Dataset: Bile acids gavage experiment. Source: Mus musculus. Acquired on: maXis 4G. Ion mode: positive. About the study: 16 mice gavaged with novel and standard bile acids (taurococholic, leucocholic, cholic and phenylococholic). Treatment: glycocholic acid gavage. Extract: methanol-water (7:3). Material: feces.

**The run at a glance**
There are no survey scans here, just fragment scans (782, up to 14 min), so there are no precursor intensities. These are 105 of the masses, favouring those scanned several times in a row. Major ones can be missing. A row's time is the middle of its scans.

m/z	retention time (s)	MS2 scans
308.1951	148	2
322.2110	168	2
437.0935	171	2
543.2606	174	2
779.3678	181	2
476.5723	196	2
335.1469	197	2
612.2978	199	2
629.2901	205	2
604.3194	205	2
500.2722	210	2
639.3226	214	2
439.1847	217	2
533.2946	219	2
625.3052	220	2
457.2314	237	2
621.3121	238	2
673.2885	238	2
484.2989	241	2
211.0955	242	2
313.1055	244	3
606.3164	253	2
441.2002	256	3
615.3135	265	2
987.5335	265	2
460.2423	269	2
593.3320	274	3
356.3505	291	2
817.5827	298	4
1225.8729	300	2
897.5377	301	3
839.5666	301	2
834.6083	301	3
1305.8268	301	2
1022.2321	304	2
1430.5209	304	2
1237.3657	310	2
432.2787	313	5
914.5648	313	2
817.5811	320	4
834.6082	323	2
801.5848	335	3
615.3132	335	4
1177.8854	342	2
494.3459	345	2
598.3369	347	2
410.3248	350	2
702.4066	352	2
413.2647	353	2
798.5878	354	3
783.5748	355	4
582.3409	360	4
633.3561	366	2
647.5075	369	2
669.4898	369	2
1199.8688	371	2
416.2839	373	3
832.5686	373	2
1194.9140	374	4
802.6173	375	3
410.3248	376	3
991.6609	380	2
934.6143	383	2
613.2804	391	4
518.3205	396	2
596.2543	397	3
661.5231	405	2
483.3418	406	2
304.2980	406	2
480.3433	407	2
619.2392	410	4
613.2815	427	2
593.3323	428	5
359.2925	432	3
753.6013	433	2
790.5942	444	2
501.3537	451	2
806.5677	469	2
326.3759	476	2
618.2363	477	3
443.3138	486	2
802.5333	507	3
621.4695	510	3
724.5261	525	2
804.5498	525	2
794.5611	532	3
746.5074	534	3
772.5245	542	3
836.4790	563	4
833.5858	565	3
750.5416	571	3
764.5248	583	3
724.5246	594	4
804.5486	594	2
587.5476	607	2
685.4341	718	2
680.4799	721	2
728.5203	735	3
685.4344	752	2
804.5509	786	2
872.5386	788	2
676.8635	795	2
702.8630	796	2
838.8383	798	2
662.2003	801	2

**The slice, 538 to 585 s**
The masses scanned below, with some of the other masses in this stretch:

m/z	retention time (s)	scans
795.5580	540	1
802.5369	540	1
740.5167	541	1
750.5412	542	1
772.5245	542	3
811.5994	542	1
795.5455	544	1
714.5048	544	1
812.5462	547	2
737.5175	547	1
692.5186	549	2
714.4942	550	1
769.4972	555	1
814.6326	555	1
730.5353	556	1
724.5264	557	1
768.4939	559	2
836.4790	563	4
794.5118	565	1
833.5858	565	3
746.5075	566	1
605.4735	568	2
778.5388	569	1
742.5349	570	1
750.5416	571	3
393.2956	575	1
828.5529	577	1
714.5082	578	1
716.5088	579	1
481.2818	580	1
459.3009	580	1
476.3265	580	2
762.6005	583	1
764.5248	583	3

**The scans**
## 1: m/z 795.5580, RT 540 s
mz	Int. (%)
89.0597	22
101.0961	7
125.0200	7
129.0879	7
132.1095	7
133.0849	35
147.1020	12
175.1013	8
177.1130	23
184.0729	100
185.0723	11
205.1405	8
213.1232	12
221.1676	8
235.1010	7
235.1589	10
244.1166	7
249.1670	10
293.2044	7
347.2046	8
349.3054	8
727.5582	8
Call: C44H80N2O8P+; most likely C44H76NO8P as [M+NH4]+. No structure assigned. Confidence 0.74.

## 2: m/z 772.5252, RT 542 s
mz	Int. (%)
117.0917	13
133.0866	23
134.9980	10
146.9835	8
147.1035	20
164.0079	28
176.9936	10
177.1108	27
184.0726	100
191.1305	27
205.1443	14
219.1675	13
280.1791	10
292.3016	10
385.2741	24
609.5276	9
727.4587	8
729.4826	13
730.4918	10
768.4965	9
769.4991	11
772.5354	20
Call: Tentative composition C45H75NO7P+. Confidence 0.57.

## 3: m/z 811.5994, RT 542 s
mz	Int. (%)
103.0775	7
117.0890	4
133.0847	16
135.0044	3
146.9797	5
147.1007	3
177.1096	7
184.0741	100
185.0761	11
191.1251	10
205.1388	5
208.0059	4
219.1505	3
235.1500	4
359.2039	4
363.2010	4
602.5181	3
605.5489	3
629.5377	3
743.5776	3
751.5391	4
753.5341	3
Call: Tentative composition C46H85NO8P+. The selected precursor is its M+1 isotope peak. Confidence 0.51.

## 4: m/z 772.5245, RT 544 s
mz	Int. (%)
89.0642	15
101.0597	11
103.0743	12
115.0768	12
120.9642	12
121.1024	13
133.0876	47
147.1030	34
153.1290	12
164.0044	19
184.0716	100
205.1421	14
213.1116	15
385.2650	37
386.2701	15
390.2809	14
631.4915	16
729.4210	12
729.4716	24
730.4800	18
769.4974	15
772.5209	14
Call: Tentative composition C45H75NO7P+. This scan alone may not settle the call. Confidence 0.73.

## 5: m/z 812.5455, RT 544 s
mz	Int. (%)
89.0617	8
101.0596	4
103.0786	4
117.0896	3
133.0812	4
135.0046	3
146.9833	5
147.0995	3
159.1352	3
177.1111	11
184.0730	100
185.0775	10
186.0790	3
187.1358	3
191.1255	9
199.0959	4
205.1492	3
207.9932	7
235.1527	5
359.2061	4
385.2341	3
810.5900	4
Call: C44H79NO10P+; most likely C44H78NO10P as [M+H]+. No structure assigned. This scan alone may not settle the call. Confidence 0.70.

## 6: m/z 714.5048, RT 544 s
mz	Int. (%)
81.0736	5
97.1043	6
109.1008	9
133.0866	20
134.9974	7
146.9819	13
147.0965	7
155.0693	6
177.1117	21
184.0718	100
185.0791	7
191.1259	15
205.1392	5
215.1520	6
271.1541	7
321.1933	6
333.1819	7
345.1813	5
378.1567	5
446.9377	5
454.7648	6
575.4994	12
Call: Tentative composition C39H73NO8P+.

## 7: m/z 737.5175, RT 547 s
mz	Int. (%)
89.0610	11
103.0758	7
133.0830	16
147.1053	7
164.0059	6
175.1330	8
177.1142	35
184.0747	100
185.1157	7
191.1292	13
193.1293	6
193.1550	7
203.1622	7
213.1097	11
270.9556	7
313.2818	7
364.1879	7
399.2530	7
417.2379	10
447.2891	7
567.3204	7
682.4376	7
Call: Tentative composition C41H74N2O7P+. Confidence 0.63.

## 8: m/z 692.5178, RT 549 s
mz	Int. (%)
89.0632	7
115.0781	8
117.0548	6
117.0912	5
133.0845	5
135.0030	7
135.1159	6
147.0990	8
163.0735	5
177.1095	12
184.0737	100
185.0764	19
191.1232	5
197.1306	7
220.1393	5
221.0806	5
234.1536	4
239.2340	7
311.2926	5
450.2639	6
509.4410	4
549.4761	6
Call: Lipid: PC 29:0 (C37H74NO8P, [M+H]+).

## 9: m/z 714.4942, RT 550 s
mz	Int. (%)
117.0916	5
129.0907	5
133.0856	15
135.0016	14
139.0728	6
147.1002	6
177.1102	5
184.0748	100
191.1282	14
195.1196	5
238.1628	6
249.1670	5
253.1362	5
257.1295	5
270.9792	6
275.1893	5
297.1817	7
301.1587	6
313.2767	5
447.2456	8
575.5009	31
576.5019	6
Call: Tentative composition C37H74NNaO8P+. Another ion of the same compound would help confirm this. Confidence 0.77.

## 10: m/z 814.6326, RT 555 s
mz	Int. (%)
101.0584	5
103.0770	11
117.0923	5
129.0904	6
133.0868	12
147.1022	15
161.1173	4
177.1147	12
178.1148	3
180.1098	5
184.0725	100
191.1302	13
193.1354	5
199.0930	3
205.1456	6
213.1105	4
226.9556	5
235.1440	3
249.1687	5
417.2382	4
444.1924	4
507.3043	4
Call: Small ions: 133.0868 C6H13O3+, 117.0923 C6H13O2+.

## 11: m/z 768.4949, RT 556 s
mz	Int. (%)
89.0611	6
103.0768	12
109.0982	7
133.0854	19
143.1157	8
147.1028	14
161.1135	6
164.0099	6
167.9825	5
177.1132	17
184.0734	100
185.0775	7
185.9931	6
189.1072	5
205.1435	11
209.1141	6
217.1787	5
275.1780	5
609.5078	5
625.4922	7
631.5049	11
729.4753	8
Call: Small ions: 103.0768 C5H11O2+, 89.0611 C4H9O2+.

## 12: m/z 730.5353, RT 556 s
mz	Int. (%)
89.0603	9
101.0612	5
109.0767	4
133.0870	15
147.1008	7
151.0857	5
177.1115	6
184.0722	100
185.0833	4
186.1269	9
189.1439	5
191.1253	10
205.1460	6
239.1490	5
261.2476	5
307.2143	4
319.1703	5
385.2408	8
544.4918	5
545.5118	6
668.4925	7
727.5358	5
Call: C40H77NO8P+; most likely C40H76NO8P as [M+H]+. No structure assigned. Confidence 0.78.

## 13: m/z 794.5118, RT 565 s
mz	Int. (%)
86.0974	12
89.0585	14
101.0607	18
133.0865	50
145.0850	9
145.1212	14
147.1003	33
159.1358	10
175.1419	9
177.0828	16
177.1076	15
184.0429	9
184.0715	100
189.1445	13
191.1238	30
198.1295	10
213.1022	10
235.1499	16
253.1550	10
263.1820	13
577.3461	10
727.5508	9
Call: Small ions: 101.0607 C5H9O2+, 86.0974 C5H12N+.

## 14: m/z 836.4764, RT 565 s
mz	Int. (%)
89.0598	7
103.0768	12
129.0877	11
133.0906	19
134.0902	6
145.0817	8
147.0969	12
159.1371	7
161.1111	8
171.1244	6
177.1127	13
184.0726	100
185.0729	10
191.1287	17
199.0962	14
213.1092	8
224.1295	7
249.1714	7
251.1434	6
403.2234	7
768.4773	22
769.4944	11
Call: Small ions: 103.0768 C5H11O2+, 89.0598 C4H9O2+.

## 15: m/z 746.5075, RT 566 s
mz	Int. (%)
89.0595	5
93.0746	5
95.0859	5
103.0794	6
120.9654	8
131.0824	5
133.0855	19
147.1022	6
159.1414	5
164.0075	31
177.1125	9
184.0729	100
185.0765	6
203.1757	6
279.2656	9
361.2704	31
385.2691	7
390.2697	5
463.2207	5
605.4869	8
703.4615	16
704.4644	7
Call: Tentative composition C41H74NNaO7P+. Confidence 0.59.

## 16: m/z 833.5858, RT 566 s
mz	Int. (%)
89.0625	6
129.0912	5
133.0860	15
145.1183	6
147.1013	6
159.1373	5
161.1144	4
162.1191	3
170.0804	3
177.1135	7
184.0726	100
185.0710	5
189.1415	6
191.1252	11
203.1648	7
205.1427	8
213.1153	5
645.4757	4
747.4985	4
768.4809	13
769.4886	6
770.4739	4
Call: Tentatively the lipid PC 40:7 (C48H82NO8P, [M+H]+). The selected precursor is its M+1 isotope peak. Confidence 0.70.

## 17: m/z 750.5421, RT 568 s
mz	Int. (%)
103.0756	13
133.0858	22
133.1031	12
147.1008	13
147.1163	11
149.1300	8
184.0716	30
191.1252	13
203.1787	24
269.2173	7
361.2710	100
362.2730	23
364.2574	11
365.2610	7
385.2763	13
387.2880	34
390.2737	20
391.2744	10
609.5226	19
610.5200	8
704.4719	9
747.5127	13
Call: Tentative composition C43H77NO7P+.

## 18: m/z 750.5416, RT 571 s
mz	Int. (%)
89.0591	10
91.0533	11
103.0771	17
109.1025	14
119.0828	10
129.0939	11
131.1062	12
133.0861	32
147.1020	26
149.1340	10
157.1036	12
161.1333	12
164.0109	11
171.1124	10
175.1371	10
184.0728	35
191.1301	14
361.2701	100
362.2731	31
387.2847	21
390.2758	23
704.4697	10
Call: Tentative composition C43H77NO7P+. Confidence 0.87. Class: Glycerophospholipids.

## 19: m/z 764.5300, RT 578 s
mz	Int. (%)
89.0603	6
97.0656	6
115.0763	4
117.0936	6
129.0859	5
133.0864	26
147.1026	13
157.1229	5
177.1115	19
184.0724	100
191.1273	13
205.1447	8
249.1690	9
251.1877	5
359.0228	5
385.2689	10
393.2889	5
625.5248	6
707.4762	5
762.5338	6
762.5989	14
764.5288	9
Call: Small ions: 147.1026 C7H15O3+, 97.0656 C6H9O+, 89.0603 C4H9O2+.

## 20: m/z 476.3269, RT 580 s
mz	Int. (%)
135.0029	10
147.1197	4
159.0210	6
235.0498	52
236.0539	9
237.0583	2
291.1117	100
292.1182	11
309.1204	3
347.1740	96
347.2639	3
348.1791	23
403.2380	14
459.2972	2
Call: Composition C28H47NO3P+; not identified further. This scan alone may not settle the call.

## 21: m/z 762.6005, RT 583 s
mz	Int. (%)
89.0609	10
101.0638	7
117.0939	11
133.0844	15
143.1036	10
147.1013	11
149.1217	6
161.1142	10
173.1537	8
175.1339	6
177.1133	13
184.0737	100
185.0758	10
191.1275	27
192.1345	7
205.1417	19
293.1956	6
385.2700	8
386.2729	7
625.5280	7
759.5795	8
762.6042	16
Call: Level 3: PC 34:0 | C42H84NO8P | [M+H]+.

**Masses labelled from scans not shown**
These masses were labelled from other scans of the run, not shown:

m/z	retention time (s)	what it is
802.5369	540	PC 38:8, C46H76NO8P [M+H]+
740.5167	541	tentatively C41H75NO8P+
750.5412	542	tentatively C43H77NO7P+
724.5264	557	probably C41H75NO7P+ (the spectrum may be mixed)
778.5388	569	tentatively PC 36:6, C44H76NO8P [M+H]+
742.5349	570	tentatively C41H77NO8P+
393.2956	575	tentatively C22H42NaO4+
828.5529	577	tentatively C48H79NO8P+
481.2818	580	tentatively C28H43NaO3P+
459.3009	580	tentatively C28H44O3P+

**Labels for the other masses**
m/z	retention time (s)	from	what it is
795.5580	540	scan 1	probably C44H76NO8P [M+NH4]+
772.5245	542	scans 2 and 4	tentatively C45H75NO7P+
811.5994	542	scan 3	perhaps an isotope peak of C46H85NO8P+
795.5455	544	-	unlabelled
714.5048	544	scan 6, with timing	tentatively C39H73NO8P+, though it may just be [M+Na]+ of the molecule that gives 692.5186 (PC 29:0)
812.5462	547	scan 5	probably C44H78NO10P [M+H]+
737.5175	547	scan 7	tentatively C41H74N2O7P+
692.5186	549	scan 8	PC 29:0, C37H74NO8P [M+H]+
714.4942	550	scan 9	tentatively C37H74NNaO8P+
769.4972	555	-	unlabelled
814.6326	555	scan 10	unlabelled
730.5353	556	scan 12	probably C40H76NO8P [M+H]+
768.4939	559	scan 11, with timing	probably [M+K]+ of the molecule that gives 730.5353 (C40H76NO8P)
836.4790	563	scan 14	unlabelled
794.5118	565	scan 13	unlabelled
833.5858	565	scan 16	perhaps an isotope peak of C48H83NO8P+
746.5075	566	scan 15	tentatively C41H74NNaO7P+
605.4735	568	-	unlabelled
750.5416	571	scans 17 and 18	tentatively C43H77NO7P+
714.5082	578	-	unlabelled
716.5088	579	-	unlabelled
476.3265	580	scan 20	probably C28H47NO3P+
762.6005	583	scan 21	PC 34:0, C42H84NO8P [M+H]+
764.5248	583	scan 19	unlabelled

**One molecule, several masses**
- At 556 s, 2 masses probably come from one molecule, C40H76NO8P: 730.5353 [M+H]+ and 768.4939 [M+K]+.